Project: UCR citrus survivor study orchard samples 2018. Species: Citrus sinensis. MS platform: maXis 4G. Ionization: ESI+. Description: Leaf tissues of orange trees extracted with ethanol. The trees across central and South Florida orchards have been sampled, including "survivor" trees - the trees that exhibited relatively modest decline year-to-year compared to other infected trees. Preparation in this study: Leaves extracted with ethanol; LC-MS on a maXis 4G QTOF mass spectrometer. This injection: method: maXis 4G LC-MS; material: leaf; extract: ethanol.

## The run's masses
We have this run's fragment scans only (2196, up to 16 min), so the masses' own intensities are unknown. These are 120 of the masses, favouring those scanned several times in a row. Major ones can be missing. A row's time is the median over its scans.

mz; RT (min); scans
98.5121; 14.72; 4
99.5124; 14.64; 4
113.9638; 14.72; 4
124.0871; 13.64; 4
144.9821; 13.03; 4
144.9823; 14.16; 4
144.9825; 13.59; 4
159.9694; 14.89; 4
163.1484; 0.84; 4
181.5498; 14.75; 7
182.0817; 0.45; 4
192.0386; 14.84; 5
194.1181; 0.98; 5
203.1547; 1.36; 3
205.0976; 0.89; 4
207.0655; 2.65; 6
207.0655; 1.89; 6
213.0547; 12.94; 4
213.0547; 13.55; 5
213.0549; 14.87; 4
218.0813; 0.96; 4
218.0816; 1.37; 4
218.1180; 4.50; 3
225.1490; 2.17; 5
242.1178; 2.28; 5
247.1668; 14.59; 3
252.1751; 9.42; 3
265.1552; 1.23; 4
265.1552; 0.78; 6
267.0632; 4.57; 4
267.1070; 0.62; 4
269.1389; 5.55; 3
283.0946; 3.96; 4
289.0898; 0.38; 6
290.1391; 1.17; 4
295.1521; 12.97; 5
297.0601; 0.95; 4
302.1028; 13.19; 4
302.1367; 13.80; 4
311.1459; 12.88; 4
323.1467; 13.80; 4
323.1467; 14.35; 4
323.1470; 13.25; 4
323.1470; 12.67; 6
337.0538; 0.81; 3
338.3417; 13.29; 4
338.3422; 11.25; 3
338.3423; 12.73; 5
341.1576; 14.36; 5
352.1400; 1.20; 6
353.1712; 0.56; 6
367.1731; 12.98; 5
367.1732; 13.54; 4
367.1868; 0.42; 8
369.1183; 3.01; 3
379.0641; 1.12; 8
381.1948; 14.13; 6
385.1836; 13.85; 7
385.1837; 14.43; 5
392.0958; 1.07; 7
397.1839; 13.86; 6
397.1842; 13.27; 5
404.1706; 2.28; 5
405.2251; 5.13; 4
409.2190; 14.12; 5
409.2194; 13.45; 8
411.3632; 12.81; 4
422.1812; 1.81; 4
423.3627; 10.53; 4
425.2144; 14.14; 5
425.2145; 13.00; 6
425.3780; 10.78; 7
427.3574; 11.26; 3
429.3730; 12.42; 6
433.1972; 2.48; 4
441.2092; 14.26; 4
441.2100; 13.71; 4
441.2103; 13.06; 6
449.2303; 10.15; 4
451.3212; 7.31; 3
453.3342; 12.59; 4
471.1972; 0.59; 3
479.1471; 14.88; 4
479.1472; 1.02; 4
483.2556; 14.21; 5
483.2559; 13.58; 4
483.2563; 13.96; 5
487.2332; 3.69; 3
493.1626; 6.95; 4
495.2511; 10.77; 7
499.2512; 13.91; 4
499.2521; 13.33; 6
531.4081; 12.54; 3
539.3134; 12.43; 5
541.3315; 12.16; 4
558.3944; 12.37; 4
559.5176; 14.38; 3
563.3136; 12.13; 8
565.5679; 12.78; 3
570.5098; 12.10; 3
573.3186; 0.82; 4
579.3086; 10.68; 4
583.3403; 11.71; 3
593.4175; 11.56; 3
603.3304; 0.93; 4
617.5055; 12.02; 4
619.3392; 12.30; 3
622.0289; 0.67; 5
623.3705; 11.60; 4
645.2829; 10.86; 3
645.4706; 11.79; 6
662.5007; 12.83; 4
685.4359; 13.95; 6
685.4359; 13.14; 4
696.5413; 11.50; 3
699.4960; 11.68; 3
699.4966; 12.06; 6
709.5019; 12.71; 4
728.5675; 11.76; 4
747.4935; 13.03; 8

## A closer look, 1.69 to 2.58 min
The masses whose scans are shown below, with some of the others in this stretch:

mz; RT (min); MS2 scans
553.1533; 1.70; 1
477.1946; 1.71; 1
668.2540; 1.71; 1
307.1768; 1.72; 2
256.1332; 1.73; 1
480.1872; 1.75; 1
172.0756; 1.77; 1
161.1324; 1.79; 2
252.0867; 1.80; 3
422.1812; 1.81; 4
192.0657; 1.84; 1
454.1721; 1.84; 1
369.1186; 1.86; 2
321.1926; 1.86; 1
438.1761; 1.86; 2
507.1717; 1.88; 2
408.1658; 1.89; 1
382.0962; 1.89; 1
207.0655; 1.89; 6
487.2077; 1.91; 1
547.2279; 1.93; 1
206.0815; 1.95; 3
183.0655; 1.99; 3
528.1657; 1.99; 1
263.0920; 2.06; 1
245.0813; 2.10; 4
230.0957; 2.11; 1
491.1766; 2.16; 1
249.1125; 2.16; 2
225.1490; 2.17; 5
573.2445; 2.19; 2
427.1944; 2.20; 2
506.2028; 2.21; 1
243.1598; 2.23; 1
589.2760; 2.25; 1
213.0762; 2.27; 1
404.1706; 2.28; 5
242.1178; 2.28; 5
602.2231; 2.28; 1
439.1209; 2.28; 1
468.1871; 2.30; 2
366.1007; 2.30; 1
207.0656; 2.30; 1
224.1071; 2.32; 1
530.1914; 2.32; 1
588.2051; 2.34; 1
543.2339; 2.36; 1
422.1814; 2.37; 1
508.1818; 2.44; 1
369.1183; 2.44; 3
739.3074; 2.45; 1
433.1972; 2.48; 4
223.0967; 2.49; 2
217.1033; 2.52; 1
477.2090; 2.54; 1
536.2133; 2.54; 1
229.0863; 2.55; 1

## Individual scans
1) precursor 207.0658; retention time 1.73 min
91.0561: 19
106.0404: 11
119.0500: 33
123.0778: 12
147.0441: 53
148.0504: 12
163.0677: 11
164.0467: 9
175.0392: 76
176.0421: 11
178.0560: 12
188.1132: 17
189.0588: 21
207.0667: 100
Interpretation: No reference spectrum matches. No confident formula. Losses from the precursor: CH4O to 175.0392, C2H4O2 to 147.0441. By mass alone: 106.0404 C5H4N3+.

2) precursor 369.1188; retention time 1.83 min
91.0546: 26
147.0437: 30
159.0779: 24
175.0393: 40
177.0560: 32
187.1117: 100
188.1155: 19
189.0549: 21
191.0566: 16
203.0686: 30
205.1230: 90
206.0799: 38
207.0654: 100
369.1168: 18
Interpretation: Likely formula C17H20O9 ([M+H]+, ion C17H21O9+). This scan alone may not settle the call.
Assigned peaks: 369.1168 = C17H21O9+ (precursor); 207.0654 = C11H11O4+; 205.1230 = C13H17O2+; 189.0549 = C11H9O3+; 187.1117 = C13H15O+; 175.0393 = C10H7O3+; 147.0437 = C9H7O2+; 91.0546 = C7H7+

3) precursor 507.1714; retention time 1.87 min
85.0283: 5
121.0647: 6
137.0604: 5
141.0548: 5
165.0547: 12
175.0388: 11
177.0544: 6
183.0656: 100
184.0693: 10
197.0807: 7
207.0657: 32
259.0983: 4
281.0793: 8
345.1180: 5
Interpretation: Likely formula C21H30O14 ([M+H]+, ion C21H31O14+). Class: Organooxygen compounds.
Assigned peaks: 345.1180 = C15H21O9+; 207.0657 = C11H11O4+; 197.0807 = C10H13O4+; 183.0656 = C9H11O4+; 177.0544 = C10H9O3+; 175.0388 = C10H7O3+; 165.0547 = C9H9O3+; 141.0548 = C7H9O3+; 137.0604 = C8H9O2+; 121.0647 = C8H9O+; 85.0283 = C4H5O2+

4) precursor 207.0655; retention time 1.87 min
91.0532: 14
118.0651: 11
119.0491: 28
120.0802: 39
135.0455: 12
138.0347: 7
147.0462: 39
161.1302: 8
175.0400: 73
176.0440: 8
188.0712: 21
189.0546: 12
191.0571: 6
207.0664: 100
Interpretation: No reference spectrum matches. No confident formula. Losses from the precursor: H2O to 189.0546, CH4O to 175.0400.

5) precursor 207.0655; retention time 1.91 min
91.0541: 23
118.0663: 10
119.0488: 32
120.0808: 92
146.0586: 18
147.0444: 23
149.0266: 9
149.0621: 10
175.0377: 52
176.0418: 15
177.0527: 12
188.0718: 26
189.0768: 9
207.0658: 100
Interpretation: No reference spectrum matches. No confident formula. Losses from the precursor: C2H4O2 to 147.0444. By mass alone: 91.0541 C7H7+. Commonly read as 91.0541 (benzyl or tropylium), though other structures fit.

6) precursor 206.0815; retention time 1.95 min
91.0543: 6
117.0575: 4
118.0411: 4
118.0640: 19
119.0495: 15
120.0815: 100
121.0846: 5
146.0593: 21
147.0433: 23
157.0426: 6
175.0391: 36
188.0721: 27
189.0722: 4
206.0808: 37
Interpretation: Composition C11H12NO3+; not identified further. This scan alone may not settle the call.
Assigned peaks: 206.0808 = C11H12NO3+ (precursor); 175.0391 = C10H7O3+ (loss of CH5N); 147.0433 = C9H7O2+ (loss of C2H5NO); 146.0593 = C9H8NO+ (loss of C2H4O2); 120.0815 = C8H10N+ (loss of C3H2O3); 119.0495 = C8H7O+ (loss of C3H5NO2); 91.0543 = C7H7+

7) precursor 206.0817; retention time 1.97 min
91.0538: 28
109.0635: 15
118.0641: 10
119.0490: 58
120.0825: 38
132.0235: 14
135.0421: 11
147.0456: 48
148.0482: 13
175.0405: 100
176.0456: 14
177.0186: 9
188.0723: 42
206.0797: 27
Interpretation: Tentative composition C11H12NO3+.

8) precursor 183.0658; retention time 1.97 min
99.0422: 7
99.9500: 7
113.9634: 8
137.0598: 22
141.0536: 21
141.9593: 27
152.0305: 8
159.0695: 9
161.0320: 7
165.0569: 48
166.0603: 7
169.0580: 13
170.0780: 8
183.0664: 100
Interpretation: Likely formula C9H10O4 ([M+H]+, ion C9H11O4+).

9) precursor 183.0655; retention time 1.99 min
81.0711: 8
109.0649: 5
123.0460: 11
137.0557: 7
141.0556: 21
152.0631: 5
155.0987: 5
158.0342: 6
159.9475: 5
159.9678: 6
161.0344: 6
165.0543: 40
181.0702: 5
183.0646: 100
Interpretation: Likely formula C9H10O4 ([M+H]+, ion C9H11O4+).

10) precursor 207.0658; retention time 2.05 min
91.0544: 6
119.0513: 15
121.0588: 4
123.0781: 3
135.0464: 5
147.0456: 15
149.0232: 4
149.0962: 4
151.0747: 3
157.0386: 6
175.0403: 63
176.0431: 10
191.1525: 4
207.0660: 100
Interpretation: Composition C11H11O4+; not identified further. This scan alone may not settle the call.

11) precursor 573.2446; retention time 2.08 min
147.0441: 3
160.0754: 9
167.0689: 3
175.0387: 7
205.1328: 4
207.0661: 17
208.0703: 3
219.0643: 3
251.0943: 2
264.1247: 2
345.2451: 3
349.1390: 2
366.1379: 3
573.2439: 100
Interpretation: Tentative composition C29H37N2O10+. This scan alone may not settle the call.
Assigned peaks: 573.2439 = C29H37N2O10+ (precursor); 349.1390 = C17H21N2O6+; 345.2451 = C25H31N+•; 251.0943 = C16H13NO2+•; 207.0661 = C11H11O4+; 205.1328 = C12H17N2O+; 175.0387 = C10H7O3+; 160.0754 = C10H10NO+; 147.0441 = C9H7O2+

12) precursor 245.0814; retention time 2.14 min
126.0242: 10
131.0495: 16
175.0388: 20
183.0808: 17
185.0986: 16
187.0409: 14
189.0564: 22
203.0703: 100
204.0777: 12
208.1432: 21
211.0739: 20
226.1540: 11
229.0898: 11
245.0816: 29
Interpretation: Composition C14H13O4+; not identified further. Class: Coumarins and derivatives. This scan alone may not settle the call.
Assigned peaks: 245.0816 = C14H13O4+ (precursor); 204.0777 = C12H12O3+•; 203.0703 = C12H11O3+ (loss of C2H2O); 183.0808 = C13H11O+ (loss of CH2O3); 175.0388 = C10H7O3+ (loss of C4H6O); 131.0495 = C9H7O+

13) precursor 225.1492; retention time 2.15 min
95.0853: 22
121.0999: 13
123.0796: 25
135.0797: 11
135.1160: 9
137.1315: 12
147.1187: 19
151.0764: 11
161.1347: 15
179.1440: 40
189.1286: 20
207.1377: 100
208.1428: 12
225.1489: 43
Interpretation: Composition C13H21O3+; not identified further. This scan alone may not settle the call.
Assigned peaks: 225.1489 = C13H21O3+ (precursor); 207.1377 = C13H19O2+ (loss of H2O); 189.1286 = C13H17O+ (loss of 2 H2O); 179.1440 = C12H19O+ (loss of CH2O2); 151.0764 = C9H11O2+ (loss of C4H10O); 135.1160 = C10H15+ (loss of C3H6O3); 135.0797 = C9H11O+ (loss of C4H10O2); 95.0853 = C7H11+

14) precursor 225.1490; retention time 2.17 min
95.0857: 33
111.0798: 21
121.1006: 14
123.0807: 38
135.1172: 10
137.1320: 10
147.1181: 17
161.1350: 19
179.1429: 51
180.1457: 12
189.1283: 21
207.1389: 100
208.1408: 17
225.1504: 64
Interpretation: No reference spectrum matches. Candidate ion formulas, none certain: C13H21O3+, score 0.96. If right, neutral C13H20O3, [M+H]+. Under C13H21O3+: fragments: 207.1389 C13H19O2+, 189.1283 C13H17O+, 179.1429 C12H19O+, 137.1320 C10H17+, 135.1172 C10H15+, 123.0807 C8H11O+, 121.1006 C9H13+, 111.0798 C7H11O+, 95.0857 C7H11+. Losses from the precursor: H2O to 207.1389, 2 H2O to 189.1283, CH2O2 to 179.1429.

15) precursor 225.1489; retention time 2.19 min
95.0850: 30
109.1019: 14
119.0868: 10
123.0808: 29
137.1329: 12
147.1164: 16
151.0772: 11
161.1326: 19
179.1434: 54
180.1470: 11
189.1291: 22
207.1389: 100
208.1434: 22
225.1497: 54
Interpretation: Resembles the [M+H]+ spectrum of a known compound (CC(C(=O)O)=C1CCC2(C)CCC(O)C(C)C2C1=O, m/z 267.1591); the precursor differs by -C2H2O. Formula C13H20O3, [M+H]+. The formula is firmer than the structure.
Assigned peaks: 225.1497 = C13H21O3+ (precursor); 207.1389 = C13H19O2+ (loss of H2O); 179.1434 = C12H19O+ (loss of CH2O2); 161.1326 = C12H17+ (loss of CH2O2 + H2O); 147.1164 = C11H15+ (loss of C2H6O3); 123.0808 = C8H11O+; 109.1019 = C8H13+; 95.0850 = C7H11+

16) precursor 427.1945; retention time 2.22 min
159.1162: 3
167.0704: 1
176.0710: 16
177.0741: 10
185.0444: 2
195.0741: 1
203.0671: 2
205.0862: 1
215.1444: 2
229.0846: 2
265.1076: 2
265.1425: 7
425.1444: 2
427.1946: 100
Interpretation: Tentative composition C19H32NaO9+. This ion alone may not settle the call.

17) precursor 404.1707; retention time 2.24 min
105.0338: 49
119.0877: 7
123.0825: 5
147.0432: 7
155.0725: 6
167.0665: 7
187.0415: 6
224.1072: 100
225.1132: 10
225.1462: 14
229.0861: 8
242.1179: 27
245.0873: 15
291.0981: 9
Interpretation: Likely formula C21H25NO7 ([M+H]+, ion C21H26NO7+).
Assigned peaks: 242.1179 = C15H16NO2+; 229.0861 = C14H13O3+; 224.1072 = C15H14NO+; 105.0338 = C7H5O+

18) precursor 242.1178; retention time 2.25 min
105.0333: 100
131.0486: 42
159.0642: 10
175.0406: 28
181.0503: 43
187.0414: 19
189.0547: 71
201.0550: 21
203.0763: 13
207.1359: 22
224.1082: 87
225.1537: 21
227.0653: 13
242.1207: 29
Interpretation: Composition C15H16NO2+; not identified further. Possibly formed in the source.

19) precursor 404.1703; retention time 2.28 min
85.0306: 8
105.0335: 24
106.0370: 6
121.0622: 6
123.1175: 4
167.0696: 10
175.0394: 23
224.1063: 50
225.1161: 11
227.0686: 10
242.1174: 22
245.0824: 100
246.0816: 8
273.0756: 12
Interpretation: Likely formula C21H25NO7 ([M+H]+, ion C21H26NO7+).
Ranked candidates for C21H25NO7 [M+H]+: 0.49 O=C(NCC(OC1OC(CO)C(O)C(O)C1O)c1ccccc1)c1ccccc1; 0.51 other
Assigned peaks: 273.0756 = C15H13O5+; 242.1174 = C15H16NO2+; 225.1161 = C15H15NO+•; 224.1063 = C15H14NO+; 175.0394 = C10H7O3+; 167.0696 = C9H11O3+; 123.1175 = C9H15+; 105.0335 = C7H5O+

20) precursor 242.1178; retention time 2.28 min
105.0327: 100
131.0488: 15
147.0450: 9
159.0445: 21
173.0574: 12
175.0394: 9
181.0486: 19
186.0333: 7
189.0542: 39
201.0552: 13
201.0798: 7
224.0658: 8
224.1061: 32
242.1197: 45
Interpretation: Composition C15H16NO2+; not identified further. Class: Benzene and substituted derivatives. Possibly formed in the source.
Assigned peaks: 242.1197 = C15H16NO2+ (precursor); 159.0445 = C10H7O2+ (loss of C5H9N); 147.0450 = C9H7O2+ (loss of C6H9N); 131.0488 = C9H7O+; 105.0327 = C7H5O+

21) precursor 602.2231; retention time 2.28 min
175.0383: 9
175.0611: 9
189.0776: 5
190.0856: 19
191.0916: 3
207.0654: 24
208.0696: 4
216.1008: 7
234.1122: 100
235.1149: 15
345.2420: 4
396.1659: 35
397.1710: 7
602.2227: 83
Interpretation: Tentative composition C30H36NO12+.
Assigned peaks: 602.2227 = C30H36NO12+ (precursor); 396.1659 = C19H26NO8+; 234.1122 = C13H16NO3+; 207.0654 = C11H11O4+; 190.0856 = C11H12NO2+; 175.0611 = C7H11O5+; 175.0383 = C10H7O3+

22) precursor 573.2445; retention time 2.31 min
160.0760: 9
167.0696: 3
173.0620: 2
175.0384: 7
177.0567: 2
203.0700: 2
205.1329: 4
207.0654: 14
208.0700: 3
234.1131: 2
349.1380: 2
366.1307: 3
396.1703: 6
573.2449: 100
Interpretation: Tentative composition C29H37N2O10+. This scan alone may not settle the call.
Assigned peaks: 573.2449 = C29H37N2O10+ (precursor); 366.1307 = C18H22O8+•; 349.1380 = C14H23NO9+•; 234.1131 = C13H16NO3+; 207.0654 = C11H11O4+; 205.1329 = C12H17N2O+; 203.0700 = C12H11O3+; 177.0567 = C13H7N+•; 175.0384 = C10H7O3+; 167.0696 = C9H11O3+; 160.0760 = C10H10NO+

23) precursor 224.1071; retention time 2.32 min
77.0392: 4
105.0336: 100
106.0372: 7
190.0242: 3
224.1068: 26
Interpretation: Composition C15H14NO+; not identified further. Possibly formed in the source.
Assigned peaks: 224.1068 = C15H14NO+ (precursor); 105.0336 = C7H5O+; 77.0392 = C6H5+

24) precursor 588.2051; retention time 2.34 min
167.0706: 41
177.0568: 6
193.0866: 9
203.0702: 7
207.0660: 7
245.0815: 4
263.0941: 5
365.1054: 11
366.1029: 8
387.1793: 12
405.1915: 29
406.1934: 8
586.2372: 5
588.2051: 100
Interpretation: Likely formula C27H35NO12 ([M+Na]+, ion C27H35NNaO12+). This ion alone may not settle the call.
Assigned peaks: 588.2051 = C27H35NNaO12+ (precursor); 405.1915 = C22H29O7+; 366.1029 = C13H20NO11+; 365.1054 = C12H22NaO11+; 263.0941 = C17H13NO2+•; 245.0815 = C14H13O4+; 207.0660 = C11H11O4+; 203.0702 = C12H11O3+; 193.0866 = C11H13O3+; 177.0568 = C13H7N+•; 167.0706 = C9H11O3+

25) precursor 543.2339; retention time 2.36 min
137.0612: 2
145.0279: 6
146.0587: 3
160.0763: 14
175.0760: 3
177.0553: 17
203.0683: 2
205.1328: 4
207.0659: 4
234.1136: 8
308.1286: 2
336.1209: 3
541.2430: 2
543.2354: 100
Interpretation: Tentative composition C28H35N2O9+.
Assigned peaks: 543.2354 = C28H35N2O9+ (precursor); 336.1209 = C17H20O7+•; 308.1286 = C19H18NO3+; 234.1136 = C13H16NO3+; 207.0659 = C11H11O4+; 205.1328 = C12H17N2O+; 177.0553 = C10H9O3+; 175.0760 = C11H11O2+; 160.0763 = C10H10NO+; 145.0279 = C9H5O2+

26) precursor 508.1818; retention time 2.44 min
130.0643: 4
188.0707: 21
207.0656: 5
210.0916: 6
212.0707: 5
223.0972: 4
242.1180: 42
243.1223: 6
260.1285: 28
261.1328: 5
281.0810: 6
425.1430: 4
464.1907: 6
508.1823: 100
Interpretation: Likely formula C24H29NO11 ([M+H]+, ion C24H30NO11+). Class: Quinolines and derivatives.
Assigned peaks: 508.1823 = C24H30NO11+ (precursor); 464.1907 = C23H30NO9+ (loss of CO2); 281.0810 = C17H13O4+; 260.1285 = C15H18NO3+; 242.1180 = C15H16NO2+; 223.0972 = C12H15O4+; 212.0707 = C13H10NO2+; 210.0916 = C14H12NO+; 207.0656 = C11H11O4+; 188.0707 = C11H10NO2+; 130.0643 = C9H8N+

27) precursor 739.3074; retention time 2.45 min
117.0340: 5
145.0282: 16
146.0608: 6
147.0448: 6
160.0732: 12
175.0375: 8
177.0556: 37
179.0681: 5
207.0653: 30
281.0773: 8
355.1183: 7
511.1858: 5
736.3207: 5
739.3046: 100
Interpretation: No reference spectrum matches. No confident formula.

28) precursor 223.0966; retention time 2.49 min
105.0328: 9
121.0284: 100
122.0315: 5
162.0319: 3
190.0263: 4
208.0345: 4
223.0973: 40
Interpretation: Likely formula C12H14O4 ([M+H]+, ion C12H15O4+). Class: Benzene and substituted derivatives. This scan alone may not settle the call.
Assigned peaks: 223.0973 = C12H15O4+ (precursor); 121.0284 = C7H5O2+; 105.0328 = C7H5O+

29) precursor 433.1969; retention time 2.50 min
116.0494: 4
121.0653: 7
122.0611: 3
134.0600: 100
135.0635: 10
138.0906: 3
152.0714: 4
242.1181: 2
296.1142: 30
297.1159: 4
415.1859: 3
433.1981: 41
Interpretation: Likely formula C22H28N2O7 ([M+H]+, ion C22H29N2O7+). Class: Benzene and substituted derivatives.
Ranked candidates for C22H28N2O7 [M+H]+: 0.19 CNc1ccccc1C(=O)OCC1OC(Oc2ccc(CCN)cc2)C(O)C(O)C1O (in silico); 0.81 other
Assigned peaks: 433.1981 = C22H29N2O7+ (precursor); 296.1142 = C14H18NO6+; 152.0714 = C8H10NO2+; 134.0600 = C8H8NO+; 121.0653 = C8H9O+; 116.0494 = C8H6N+

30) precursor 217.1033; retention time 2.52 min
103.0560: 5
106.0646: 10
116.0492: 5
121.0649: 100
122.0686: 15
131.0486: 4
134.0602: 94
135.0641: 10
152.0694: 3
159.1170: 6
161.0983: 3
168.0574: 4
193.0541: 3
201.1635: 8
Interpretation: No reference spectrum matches. No confident formula. By mass alone: 159.1170 C12H15+.

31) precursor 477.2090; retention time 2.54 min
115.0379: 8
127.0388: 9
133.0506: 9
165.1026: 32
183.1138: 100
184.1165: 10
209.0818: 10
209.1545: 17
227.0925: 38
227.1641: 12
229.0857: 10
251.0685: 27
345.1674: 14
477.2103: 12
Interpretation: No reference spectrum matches. No confident formula. Losses from the precursor: C5H8O4 to 345.1674. By mass alone: 165.1026 C9H13N2O+, 127.0388 C6H7O3+.

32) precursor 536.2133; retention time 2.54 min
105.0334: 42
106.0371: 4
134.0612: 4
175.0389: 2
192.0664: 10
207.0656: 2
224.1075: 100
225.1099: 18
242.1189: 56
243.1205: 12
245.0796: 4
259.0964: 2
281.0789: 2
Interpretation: Tentative composition C26H34NO11+.
Assigned peaks: 224.1075 = C15H14NO+; 192.0664 = C10H10NO3+; 105.0334 = C7H5O+

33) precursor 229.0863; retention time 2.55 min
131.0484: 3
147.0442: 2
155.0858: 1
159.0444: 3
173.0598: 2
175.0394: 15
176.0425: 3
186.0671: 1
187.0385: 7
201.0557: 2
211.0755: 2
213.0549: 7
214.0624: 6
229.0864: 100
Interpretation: Likely formula C14H12O3 ([M+H]+, ion C14H13O3+).
Ranked candidates for C14H12O3 [M+H]+: 0.19 Seselin, CC1(C)C=Cc2c(ccc3ccc(=O)oc23)O1; 0.11 Xanthyletin, CC1(C)C=Cc2cc3ccc(=O)oc3cc2O1; 0.70 other
Assigned peaks: 229.0864 = C14H13O3+ (precursor); 214.0624 = C13H10O3+•; 213.0549 = C13H9O3+ (loss of CH4); 211.0755 = C14H11O2+ (loss of H2O); 201.0557 = C12H9O3+ (loss of C2H4); 187.0385 = C11H7O3+ (loss of C3H6); 175.0394 = C10H7O3+ (loss of C4H6); 173.0598 = C11H9O2+ (loss of C3H4O); 159.0444 = C10H7O2+ (loss of C4H6O); 155.0858 = C12H11+ (loss of C2H2O3); 147.0442 = C9H7O2+ (loss of C5H6O); 131.0484 = C9H7O+ (loss of C5H6O2)

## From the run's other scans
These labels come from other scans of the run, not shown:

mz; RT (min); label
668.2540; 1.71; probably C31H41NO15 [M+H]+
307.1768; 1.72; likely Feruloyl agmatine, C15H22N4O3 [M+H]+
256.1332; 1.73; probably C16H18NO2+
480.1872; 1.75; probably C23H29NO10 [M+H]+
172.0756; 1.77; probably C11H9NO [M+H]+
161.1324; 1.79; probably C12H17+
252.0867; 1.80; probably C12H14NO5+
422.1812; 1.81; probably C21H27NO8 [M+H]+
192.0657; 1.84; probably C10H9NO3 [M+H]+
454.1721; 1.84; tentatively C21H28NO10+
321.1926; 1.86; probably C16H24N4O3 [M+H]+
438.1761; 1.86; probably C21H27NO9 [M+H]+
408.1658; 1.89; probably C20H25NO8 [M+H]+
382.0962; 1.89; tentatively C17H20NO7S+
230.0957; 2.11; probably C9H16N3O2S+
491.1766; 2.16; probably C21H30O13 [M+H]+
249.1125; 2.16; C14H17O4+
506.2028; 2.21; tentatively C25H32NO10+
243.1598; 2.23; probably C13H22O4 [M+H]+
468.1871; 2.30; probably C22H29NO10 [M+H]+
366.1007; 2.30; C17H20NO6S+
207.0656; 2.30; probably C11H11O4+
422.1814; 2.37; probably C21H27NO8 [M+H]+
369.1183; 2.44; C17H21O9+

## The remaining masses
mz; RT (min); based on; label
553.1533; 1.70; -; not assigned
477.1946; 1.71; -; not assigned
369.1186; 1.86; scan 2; probably C17H20O9 [M+H]+
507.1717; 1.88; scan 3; probably C21H30O14 [M+H]+
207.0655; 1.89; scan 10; probably C11H11O4+
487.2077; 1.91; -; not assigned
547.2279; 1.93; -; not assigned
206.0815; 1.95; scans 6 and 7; probably C11H12NO3+
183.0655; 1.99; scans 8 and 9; probably C9H10O4 [M+H]+
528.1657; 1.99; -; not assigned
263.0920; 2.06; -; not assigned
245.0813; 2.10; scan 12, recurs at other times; probably C14H13O4+ (perhaps background, or a peak's tail)
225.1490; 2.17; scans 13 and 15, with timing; probably [M+H-H2O]+ of the molecule that gives 243.1598 (C13H22O4)
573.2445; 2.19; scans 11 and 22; tentatively C29H37N2O10+
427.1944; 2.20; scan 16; tentatively C19H32NaO9+
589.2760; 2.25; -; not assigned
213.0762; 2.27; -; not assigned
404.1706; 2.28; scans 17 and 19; probably C21H25NO7 [M+H]+
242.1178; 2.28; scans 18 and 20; probably C15H16NO2+
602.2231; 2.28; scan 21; tentatively C30H36NO12+
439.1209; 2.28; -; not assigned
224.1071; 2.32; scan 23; C15H14NO+
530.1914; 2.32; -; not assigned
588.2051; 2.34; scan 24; probably C27H35NO12 [M+Na]+
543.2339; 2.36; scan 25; tentatively C28H35N2O9+
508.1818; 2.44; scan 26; probably C24H29NO11 [M+H]+
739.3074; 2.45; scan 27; not assigned
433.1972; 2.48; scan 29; probably C22H28N2O7 [M+H]+
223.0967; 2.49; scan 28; probably C12H14O4 [M+H]+
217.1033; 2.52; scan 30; not assigned
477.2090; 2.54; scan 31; not assigned
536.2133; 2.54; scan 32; tentatively C26H34NO11+
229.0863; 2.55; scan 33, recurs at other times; probably C14H12O3 [M+H]+ (perhaps background, or a peak's tail)

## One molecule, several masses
- At 2.23 min, 2 masses probably come from one molecule, C13H22O4: 243.1598 [M+H]+ and 225.1490 [M+H-H2O]+.